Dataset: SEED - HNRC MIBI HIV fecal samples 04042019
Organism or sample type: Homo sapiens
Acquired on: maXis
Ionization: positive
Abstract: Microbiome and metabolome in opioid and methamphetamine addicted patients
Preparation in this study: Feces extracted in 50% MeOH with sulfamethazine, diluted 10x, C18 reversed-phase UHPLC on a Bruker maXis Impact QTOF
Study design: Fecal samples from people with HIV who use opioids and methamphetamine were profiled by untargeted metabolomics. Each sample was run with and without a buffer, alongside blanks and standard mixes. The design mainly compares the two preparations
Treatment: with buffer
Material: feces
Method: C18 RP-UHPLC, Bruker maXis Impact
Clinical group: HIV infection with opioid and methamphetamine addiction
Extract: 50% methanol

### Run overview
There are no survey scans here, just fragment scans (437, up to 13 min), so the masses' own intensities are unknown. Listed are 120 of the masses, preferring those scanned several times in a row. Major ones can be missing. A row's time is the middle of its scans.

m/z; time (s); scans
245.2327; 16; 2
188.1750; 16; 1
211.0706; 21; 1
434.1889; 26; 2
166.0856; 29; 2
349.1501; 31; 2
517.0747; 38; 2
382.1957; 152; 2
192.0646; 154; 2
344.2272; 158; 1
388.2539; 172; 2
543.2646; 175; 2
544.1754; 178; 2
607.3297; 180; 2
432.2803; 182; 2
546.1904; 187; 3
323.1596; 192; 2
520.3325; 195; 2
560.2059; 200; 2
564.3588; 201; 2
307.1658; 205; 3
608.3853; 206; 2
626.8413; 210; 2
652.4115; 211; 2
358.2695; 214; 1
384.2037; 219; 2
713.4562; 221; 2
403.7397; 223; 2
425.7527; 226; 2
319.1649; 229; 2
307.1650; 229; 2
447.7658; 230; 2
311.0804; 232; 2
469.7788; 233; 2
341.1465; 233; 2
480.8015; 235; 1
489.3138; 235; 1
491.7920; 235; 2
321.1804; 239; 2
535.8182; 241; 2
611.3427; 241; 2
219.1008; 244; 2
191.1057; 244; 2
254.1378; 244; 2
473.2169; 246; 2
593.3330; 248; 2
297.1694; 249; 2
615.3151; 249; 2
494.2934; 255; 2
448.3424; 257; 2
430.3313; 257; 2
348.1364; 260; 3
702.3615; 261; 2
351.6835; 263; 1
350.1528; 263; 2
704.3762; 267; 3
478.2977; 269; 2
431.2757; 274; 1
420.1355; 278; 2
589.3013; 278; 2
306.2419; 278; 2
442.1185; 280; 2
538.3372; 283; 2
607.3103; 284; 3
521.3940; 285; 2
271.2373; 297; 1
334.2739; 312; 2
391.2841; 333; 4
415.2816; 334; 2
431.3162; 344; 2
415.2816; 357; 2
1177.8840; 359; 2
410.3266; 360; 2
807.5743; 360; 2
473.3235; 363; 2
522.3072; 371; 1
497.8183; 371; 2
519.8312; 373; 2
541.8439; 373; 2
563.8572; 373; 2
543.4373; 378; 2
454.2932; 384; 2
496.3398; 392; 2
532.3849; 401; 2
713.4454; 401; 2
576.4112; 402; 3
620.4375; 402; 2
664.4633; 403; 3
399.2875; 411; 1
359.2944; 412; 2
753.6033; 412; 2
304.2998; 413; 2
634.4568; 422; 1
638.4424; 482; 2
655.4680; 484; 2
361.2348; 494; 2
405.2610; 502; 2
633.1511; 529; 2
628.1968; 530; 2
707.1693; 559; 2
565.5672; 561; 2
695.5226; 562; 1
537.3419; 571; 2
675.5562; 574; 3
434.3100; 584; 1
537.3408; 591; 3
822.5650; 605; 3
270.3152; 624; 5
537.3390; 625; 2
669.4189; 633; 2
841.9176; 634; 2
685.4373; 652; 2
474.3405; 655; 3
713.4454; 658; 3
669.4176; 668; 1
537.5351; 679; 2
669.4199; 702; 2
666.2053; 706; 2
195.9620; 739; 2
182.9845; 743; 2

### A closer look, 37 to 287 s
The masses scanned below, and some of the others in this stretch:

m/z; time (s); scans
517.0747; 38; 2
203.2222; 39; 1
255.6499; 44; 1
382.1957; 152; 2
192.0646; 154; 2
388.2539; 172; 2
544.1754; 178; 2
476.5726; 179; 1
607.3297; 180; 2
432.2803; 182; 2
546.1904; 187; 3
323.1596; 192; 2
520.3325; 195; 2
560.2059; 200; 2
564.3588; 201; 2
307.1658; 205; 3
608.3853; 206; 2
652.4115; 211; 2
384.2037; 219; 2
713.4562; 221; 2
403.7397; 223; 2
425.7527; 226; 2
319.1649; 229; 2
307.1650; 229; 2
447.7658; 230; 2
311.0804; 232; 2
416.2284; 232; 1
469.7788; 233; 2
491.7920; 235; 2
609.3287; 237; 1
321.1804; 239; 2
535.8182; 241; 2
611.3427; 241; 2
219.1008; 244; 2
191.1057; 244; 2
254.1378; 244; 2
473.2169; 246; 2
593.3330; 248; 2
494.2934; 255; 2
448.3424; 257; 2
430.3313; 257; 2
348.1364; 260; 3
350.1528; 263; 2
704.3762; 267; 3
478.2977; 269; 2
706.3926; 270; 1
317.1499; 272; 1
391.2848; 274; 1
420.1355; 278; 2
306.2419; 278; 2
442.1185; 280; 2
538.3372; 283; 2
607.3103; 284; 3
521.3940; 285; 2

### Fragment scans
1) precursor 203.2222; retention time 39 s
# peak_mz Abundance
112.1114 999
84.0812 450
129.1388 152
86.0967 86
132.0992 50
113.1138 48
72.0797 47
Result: [M+H]+ of C10H26N4, probably Spermine, NCCCNCCCCNCCCN. Some main peaks are unassigned, so the spectrum may be mixed.

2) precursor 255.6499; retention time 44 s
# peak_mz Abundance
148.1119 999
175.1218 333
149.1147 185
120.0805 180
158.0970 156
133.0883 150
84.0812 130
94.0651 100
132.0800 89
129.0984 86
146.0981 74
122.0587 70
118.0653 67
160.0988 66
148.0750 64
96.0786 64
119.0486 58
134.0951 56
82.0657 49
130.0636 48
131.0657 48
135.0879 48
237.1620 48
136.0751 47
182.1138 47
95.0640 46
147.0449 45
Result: No formula scored well. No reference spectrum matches.

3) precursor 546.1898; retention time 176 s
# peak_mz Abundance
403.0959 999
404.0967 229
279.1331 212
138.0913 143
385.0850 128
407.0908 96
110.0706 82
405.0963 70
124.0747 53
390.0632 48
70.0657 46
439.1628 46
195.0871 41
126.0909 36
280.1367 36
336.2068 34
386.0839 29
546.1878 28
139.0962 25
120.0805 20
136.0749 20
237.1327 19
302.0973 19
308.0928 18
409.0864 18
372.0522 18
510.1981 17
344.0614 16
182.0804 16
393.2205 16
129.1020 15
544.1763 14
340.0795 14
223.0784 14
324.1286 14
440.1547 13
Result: Small ions: 138.0913 C8H12NO+, 110.0706 C5H8N3+. No formula scored well. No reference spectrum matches.

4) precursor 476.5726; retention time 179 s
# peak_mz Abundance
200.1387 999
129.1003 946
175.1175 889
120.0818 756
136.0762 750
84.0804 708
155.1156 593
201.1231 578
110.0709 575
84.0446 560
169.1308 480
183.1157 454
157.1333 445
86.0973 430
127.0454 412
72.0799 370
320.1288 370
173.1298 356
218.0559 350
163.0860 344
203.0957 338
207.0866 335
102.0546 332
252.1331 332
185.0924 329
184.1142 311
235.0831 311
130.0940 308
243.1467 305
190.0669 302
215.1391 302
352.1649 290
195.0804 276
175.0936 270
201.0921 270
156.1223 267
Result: Small ions: 157.1333 C8H17N2O+, 102.0546 C4H8NO2+, 84.0804 C5H10N+, 84.0446 C4H6NO+, 72.0799 C4H10N+. No formula scored well. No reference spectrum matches.

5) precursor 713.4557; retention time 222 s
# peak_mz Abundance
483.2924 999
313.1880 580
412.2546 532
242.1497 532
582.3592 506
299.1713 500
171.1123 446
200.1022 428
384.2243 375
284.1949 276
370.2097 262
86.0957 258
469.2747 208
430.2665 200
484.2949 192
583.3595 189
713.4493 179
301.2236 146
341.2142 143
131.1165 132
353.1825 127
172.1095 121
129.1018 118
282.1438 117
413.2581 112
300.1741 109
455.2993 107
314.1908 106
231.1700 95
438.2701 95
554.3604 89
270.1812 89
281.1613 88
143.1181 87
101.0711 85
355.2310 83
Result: Likely formula C33H60N8O9 ([M+H]+, ion C33H61N8O9+). Confidence 0.97.
Fragment ions:
  713.4493: C33H61N8O9+ (precursor)
  469.2747: C21H37N6O6+
  455.2993: C25H43O7+
  284.1949: C14H26N3O3+
  270.1812: C13H24N3O3+
  242.1497: C11H20N3O3+
  231.1700: C11H23N2O3+
  200.1022: C8H14N3O3+
  171.1123: C8H15N2O2+
  143.1181: C7H15N2O+
  131.1165: C6H15N2O+
  129.1018: C6H13N2O+
  101.0711: C4H9N2O+
  86.0957: C5H12N+

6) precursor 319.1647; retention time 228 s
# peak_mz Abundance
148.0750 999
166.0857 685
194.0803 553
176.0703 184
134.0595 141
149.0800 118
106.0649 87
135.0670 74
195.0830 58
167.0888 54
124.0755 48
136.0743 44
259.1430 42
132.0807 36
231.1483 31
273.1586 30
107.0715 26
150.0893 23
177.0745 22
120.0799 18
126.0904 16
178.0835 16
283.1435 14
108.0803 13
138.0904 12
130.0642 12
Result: Likely formula C17H22N2O4 ([M+H]+, ion C17H23N2O4+). Confidence 0.88.
Fragment ions:
  259.1430: C15H19N2O2+ (C2H4O2 lost)
  194.0803: C10H12NO3+
  176.0703: C10H10NO2+
  166.0857: C9H12NO2+
  148.0750: C9H10NO+
  136.0743: C8H10NO+
  134.0595: C8H8NO+
  124.0755: C7H10NO+
  106.0649: C7H8N+

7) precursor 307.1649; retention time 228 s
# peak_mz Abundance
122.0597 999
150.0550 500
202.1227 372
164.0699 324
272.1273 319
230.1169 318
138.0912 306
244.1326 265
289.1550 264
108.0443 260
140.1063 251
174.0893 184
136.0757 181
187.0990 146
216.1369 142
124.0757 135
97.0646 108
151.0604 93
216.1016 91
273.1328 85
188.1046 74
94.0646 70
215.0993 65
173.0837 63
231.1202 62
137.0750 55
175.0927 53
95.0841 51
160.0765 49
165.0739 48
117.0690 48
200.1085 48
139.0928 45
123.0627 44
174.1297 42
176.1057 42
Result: Likely formula C16H22N2O4 ([M+H]+, ion C16H23N2O4+). Confidence 0.89.
Fragment ions:
  289.1550: C16H21N2O3+ (H2O lost)
  272.1273: C16H18NO3+ (H2O + NH3 lost)
  244.1326: C15H18NO2+ (CH5NO2 lost)
  230.1169: C14H16NO2+ (C2H7NO2 lost)
  216.1369: C14H18NO+ (C2H5NO3 lost)
  216.1016: C13H14NO2+ (C3H9NO2 lost)
  202.1227: C13H16NO+
  187.0990: C12H13NO+•
  176.1057: C11H14NO+
  164.0699: C9H10NO2+
  150.0550: C8H8NO2+
  140.1063: C8H14NO+
  138.0912: C8H12NO+
  136.0757: C8H10NO+
  124.0757: C7H10NO+
  122.0597: C7H8NO+
  117.0690: C9H9+
  108.0443: C6H6NO+
  97.0646: C6H9O+
  95.0841: C7H11+
  94.0646: C6H8N+

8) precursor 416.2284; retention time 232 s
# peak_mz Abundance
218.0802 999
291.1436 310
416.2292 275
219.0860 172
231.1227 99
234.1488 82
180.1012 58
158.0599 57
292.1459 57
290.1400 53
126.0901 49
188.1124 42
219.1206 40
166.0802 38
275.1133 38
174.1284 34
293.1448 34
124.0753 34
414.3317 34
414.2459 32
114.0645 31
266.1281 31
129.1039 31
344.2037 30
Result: No formula scored well. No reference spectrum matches.

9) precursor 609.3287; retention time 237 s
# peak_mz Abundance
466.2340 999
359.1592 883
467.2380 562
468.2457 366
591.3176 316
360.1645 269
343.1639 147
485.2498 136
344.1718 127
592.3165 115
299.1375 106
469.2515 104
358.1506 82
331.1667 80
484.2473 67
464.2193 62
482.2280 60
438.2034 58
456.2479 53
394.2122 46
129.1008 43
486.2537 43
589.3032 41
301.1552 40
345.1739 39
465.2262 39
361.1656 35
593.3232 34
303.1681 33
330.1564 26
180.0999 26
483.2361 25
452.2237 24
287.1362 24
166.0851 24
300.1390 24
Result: Likely formula C33H44N4O7 ([M+H]+, ion C33H45N4O7+). Confidence 0.99.
Fragment ions:
  591.3176: C33H43N4O6+ (H2O lost)
  485.2498: C28H37O7+
  484.2473: C31H34NO4+
  468.2457: C26H34N3O5+
  467.2380: C26H33N3O5+•
  464.2193: C31H30NO3+
  456.2479: C25H34N3O5+
  359.1592: C19H23N2O5+
  344.1718: C19H24N2O4+•
  343.1639: C19H23N2O4+
  301.1552: C17H21N2O3+
  299.1375: C17H19N2O3+
  129.1008: C6H13N2O+

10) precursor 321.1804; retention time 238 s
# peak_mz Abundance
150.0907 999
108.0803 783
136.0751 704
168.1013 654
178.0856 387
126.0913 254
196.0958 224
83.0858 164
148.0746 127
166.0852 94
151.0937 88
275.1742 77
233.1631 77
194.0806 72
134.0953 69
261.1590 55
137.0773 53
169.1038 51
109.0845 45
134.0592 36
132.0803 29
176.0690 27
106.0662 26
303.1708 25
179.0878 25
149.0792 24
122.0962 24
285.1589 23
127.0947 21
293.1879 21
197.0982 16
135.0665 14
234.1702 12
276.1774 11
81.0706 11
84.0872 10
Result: Ion formula probably C17H25N2O4+. Another ion of the same compound would help confirm this. Confidence 0.52.
Fragment ions:
  275.1742: C16H23N2O2+ (CH2O2 lost)
  261.1590: C15H21N2O2+ (C2H4O2 lost)
  233.1631: C14H21N2O+ (C3H4O3 lost)
  196.0958: C10H14NO3+
  194.0806: C10H12NO3+
  178.0856: C10H12NO2+
  168.1013: C9H14NO2+
  166.0852: C9H12NO2+
  150.0907: C9H12NO+
  148.0746: C9H10NO+
  136.0751: C8H10NO+
  134.0953: C9H12N+
  126.0913: C7H12NO+
  108.0803: C7H10N+
  83.0858: C6H11+

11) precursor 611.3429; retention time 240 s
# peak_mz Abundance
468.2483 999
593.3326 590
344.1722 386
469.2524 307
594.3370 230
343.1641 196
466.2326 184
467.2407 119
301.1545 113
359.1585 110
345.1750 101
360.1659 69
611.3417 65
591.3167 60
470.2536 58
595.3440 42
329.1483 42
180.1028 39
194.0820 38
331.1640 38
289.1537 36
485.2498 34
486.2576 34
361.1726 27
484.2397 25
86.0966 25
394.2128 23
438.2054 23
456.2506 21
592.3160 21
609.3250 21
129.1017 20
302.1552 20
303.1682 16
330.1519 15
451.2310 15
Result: Likely formula C33H46N4O7 ([M+H]+, ion C33H47N4O7+). Confidence 0.98.
Fragment ions:
  611.3417: C33H47N4O7+ (precursor)
  593.3326: C33H45N4O6+ (H2O lost)
  468.2483: C26H34N3O5+
  467.2407: C28H35O6+
  466.2326: C26H32N3O5+
  359.1585: C19H23N2O5+
  344.1722: C19H24N2O4+•
  343.1641: C19H23N2O4+
  329.1483: C18H21N2O4+
  301.1545: C17H21N2O3+
Structure candidates for C33H46N4O7 [M+H]+, most likely first:
  CCC1C(C=C2NC(Cc3[nH]c(CC4NC(=O)C(C(C)O)=C4C)c(C)c3CCC(=O)O)=C(CCC(=O)O)C2C)NC(=O)C1C, p=0.06
  CC=C1C(O)NC(Cc2[nH]c(C=c3[nH]c(=C(O)C4NC(=O)C(C)C4CC)c(C)c3CCC(=O)O)c(CCC(=O)O)c2C)C1C, p=0.06
  not listed, p=0.88

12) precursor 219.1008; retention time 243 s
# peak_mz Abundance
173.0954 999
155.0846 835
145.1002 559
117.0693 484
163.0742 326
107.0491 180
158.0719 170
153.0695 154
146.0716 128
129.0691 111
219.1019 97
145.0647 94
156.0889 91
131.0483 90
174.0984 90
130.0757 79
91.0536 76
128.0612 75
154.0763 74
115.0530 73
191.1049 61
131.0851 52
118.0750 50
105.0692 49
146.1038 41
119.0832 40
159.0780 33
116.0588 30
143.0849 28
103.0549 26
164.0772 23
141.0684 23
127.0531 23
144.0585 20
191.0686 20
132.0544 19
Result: The ion is C13H15O3+. Confidence 1.00.
Fragment ions:
  219.1019: C13H15O3+ (precursor)
  191.1049: C12H15O2+ (CO lost)
  173.0954: C12H13O+ (CH2O2 lost)
  163.0742: C10H11O2+ (C3H4O lost)
  158.0719: C11H10O+•
  155.0846: C12H11+ (CH2O2 + H2O lost)
  153.0695: C12H9+
  146.0716: C10H10O+•
  145.1002: C11H13+ (C2H2O3 lost)
  145.0647: C10H9O+ (C3H6O2 lost)
  131.0851: C10H11+ (C3H4O3 lost)
  131.0483: C9H7O+ (C4H8O2 lost)
  129.0691: C10H9+ (C3H6O3 lost)
  117.0693: C9H9+
  115.0530: C9H7+
  107.0491: C7H7O+
  105.0692: C8H9+
  91.0536: C7H7+

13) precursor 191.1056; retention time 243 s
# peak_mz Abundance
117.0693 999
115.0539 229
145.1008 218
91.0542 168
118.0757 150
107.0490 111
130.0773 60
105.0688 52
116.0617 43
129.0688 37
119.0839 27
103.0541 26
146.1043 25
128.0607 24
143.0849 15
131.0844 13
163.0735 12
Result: The ion is C12H15O2+. Confidence 1.00.
Fragment ions:
  145.1008: C11H13+ (CH2O2 lost)
  117.0693: C9H9+ (C3H6O2 lost)
  115.0539: C9H7+ (C3H8O2 lost)
  107.0490: C7H7O+ (C5H8O lost)
  105.0688: C8H9+ (C4H6O2 lost)
  91.0542: C7H7+

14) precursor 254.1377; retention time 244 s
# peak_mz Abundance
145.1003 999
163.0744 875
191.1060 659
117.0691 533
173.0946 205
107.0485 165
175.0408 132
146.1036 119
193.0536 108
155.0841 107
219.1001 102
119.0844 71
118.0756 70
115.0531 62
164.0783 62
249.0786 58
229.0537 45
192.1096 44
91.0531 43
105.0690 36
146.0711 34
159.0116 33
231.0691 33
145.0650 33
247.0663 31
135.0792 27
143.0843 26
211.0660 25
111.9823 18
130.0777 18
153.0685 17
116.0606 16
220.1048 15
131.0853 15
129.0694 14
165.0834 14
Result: [M+NH4]+ of C13H16O4, probably Ibuprofen carboxy acid, CC(Cc1ccc(C(C)C(=O)O)cc1)C(=O)O. Confidence 0.84.
Fragment ions:
  219.1001: C13H15O3+ (H2O + NH3 lost)
  191.1060: C12H15O2+ (CH5NO2 lost)
  173.0946: C12H13O+
  163.0744: C10H11O2+ (C3H9NO2 lost)
  155.0841: C12H11+
  145.1003: C11H13+
  119.0844: C9H11+
  117.0691: C9H9+
  115.0531: C9H7+
  107.0485: C7H7O+
  91.0531: C7H7+ benzyl/tropylium
Structure candidates for C13H16O4 [M+NH4]+, most likely first:
  Ibuprofen carboxy acid, CC(Cc1ccc(C(C)C(=O)O)cc1)C(=O)O, p=0.84
  2-[3-(1-carboxyethyl)-5-methylphenyl]propanoic acid, Cc1cc(C(C)C(=O)O)cc(C(C)C(=O)O)c1, p=0.04
  not listed, p=0.12

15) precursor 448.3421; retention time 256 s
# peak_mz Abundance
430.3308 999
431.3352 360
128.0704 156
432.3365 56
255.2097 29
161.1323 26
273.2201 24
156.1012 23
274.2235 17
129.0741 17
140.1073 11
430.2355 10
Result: The ion is C27H46NO4+. Confidence 1.00.
Fragment ions:
  430.3308: C27H44NO3+ (H2O lost)
  128.0704: C6H10NO2+

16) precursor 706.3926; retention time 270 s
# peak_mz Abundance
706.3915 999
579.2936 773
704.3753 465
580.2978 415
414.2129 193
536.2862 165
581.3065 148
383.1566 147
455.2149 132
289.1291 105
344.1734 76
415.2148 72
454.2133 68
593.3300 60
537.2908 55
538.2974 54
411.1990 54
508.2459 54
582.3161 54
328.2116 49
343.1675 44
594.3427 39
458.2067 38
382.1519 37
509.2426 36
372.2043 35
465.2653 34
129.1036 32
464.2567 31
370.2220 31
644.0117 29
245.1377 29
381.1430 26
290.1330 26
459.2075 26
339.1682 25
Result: Candidate ion formulas, none certain: C41H56NO9+, score 0.11. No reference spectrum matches.

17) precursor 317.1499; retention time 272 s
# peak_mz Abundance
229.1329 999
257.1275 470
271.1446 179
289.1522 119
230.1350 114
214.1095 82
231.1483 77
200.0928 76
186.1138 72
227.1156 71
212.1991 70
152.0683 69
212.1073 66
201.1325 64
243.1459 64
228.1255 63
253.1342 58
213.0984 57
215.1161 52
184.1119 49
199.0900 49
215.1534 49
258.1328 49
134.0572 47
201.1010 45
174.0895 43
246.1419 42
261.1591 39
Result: Likely formula C17H20N2O4 ([M+H]+, ion C17H21N2O4+). Confidence 0.95.
Fragment ions:
  289.1522: C16H21N2O3+ (CO lost)
  271.1446: C16H19N2O2+ (CH2O2 lost)
  257.1275: C15H17N2O2+ (C2H4O2 lost)
  231.1483: C14H19N2O+ (C3H2O3 lost)
  229.1329: C14H17N2O+ (C3H4O3 lost)
  215.1534: C14H19N2+
  215.1161: C13H15N2O+
  212.1073: C14H14NO+
  201.1010: C12H13N2O+
  184.1119: C13H14N+

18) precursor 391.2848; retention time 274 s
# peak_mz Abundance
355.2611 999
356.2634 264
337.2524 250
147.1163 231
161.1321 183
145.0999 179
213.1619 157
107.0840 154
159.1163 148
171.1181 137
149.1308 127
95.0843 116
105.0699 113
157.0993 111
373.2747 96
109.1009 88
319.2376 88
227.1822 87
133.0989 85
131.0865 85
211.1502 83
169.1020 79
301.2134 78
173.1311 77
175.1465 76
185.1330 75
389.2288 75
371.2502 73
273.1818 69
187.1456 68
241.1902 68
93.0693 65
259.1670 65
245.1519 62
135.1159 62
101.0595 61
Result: The ion is C24H39O4+. Confidence 1.00. Class: Steroids and steroid derivatives.
Fragment ions:
  355.2611: C24H35O2+ (2 H2O lost)
  337.2524: C24H33O+ (3 H2O lost)
  301.2134: C20H29O2+ (C4H10O2 lost)
  259.1670: C17H23O2+
  245.1519: C16H21O2+
  213.1619: C16H21+
  175.1465: C13H19+
  173.1311: C13H17+
  161.1321: C12H17+
  159.1163: C12H15+
  147.1163: C11H15+
  145.0999: C11H13+
  135.1159: C10H15+
  109.1009: C8H13+
  105.0699: C8H9+
  101.0595: C5H9O2+
  95.0843: C7H11+
  93.0693: C7H9+

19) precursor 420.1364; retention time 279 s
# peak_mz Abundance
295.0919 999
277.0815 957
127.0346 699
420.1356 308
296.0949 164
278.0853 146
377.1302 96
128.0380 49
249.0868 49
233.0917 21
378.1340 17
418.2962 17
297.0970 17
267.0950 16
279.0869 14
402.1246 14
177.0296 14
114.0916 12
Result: Tentative: Dolutegravir (C20H19F2N3O5, [M+H]+), Oc1c2n(cc(C(=O)NCc3ccc(F)cc3F)c1=O)CC1OCCC(C)N1C2=O, or a close isomer.
Fragment ions:
  420.1356: C20H20F2N3O5+ (precursor)
  377.1302: C19H19F2N2O4+ (HNCO lost)
  295.0919: C19H13F2O+
  267.0950: C12H15N2O5+
  114.0916: C6H12NO+

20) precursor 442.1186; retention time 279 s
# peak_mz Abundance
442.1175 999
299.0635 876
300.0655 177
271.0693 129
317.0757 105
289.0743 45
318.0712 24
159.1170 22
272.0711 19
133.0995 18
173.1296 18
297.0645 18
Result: Comes out with scan 19, and together they fit one molecule, C20H19F2N3O5, as [M+H]+ there and [M+Na]+ here. [M+Na]+ of C20H19F2N3O5, probably Dolutegravir, CC1CCOC2Cn3cc(C(=O)NCc4ccc(F)cc4F)c(=O)c(O)c3C(=O)N12. Confidence 0.87.
Structure candidates for C20H19F2N3O5 [M+Na]+, most likely first:
  Dolutegravir, CC1CCOC2Cn3cc(C(=O)NCc4ccc(F)cc4F)c(=O)c(O)c3C(=O)N12, p=0.87
  not listed, p=0.13

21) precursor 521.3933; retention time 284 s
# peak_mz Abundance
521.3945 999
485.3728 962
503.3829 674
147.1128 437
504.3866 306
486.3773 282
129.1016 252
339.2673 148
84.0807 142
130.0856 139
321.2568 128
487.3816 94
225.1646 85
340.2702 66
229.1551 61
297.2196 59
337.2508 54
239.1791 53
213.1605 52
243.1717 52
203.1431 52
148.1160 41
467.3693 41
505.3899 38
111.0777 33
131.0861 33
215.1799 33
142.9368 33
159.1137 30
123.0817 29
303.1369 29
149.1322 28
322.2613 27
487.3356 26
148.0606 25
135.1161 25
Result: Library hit: Lys-DCA; C30H52N2O5; [M+H]+; CC(CCC(=O)NC(CCCCN)C(=O)O)C1CCC2C3CCC4CC(O)CCC4(C)C3CC(O)C12C. Alternative with the same formula: Lys-CDCA (CC(CCC(=O)NC(CCCCN)C(=O)O)C1CCC2C3C(O)CC4CC(O)CCC4(C)C3CCC12C).
Fragment ions:
  521.3945: C30H53N2O5+ (precursor)
  503.3829: C30H51N2O4+ (H2O lost)
  485.3728: C30H49N2O3+ (2 H2O lost)
  467.3693: C28H51O5+ (C2H2N2 lost)
  239.1791: C18H23+
  229.1551: C11H21N2O3+
  215.1799: C16H23+
  203.1431: C14H19O+
  149.1322: C11H17+
  147.1128: C6H15N2O2+
  135.1161: C10H15+
  130.0856: C6H12NO2+
  129.1016: C6H13N2O+
  84.0807: C5H10N+

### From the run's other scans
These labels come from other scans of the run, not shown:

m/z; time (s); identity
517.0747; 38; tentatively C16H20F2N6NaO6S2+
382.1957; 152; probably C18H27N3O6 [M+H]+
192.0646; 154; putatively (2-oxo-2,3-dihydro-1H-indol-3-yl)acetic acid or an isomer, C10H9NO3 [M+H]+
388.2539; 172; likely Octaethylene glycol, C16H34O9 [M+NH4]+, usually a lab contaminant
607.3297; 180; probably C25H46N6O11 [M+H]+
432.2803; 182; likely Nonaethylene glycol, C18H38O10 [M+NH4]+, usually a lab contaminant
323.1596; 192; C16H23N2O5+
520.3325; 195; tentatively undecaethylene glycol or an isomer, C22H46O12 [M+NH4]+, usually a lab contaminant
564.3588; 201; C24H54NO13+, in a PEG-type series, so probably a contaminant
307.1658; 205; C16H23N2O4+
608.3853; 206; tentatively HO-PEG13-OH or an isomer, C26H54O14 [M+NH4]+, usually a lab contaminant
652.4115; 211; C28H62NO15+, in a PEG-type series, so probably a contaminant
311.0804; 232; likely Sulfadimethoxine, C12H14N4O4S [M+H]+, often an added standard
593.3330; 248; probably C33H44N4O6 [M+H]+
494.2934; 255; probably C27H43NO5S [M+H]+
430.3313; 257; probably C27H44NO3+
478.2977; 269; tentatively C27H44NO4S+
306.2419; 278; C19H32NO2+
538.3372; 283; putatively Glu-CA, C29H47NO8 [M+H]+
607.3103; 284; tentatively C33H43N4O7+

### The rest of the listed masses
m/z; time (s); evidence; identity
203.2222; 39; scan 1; likely Spermine, C10H26N4 [M+H]+ (the spectrum may be mixed)
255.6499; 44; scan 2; unassigned
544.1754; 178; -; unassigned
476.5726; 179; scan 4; unassigned
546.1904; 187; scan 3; unassigned
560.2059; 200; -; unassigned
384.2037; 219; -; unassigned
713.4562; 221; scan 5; probably C33H60N8O9 [M+H]+
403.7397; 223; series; probably a PEG-type polymer or detergent, one of a series with steps of C2H4O
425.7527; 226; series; probably a PEG-type polymer or detergent, one of a series with steps of C2H4O
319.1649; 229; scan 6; probably C17H22N2O4 [M+H]+
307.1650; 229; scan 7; probably C16H22N2O4 [M+H]+
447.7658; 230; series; probably a PEG-type polymer or detergent, one of a series with steps of C2H4O
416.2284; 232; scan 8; unassigned
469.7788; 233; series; probably a PEG-type polymer or detergent, one of a series with steps of C2H4O
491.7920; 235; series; probably a PEG-type polymer or detergent, one of a series with steps of C2H4O
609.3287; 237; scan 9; probably C33H44N4O7 [M+H]+
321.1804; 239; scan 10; tentatively C17H25N2O4+
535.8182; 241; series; probably a PEG-type polymer or detergent, one of a series with steps of C2H4O
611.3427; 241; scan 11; probably C33H46N4O7 [M+H]+
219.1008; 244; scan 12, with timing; probably [M+H-H2O]+ of the molecule that gives 254.1378 (likely Ibuprofen carboxy acid)
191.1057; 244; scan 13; C12H15O2+
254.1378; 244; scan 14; likely Ibuprofen carboxy acid, C13H16O4 [M+NH4]+
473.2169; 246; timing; probably [2M+H]+ of the molecule that gives 254.1378 (likely Ibuprofen carboxy acid)
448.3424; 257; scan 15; C27H46NO4+
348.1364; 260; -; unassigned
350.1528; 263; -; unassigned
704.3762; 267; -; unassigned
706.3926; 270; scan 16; unassigned
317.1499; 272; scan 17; probably C17H20N2O4 [M+H]+
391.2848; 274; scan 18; C24H39O4+
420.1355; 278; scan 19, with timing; probably [M+H]+ of the molecule that gives 442.1185 (likely Dolutegravir)
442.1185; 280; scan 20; likely Dolutegravir, C20H19F2N3O5 [M+Na]+
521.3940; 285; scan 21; putatively Lys-DCA or an isomer, C30H52N2O5 [M+H]+

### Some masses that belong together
- At 244 s, 3 masses probably come from one molecule, likely Ibuprofen carboxy acid (C13H16O4): 254.1378 [M+NH4]+, 219.1008 [M+H-H2O]+ and 473.2169 [2M+H]+.
- At 280 s, 2 masses probably come from one molecule, likely Dolutegravir (C20H19F2N3O5): 442.1185 [M+Na]+ and 420.1355 [M+H]+.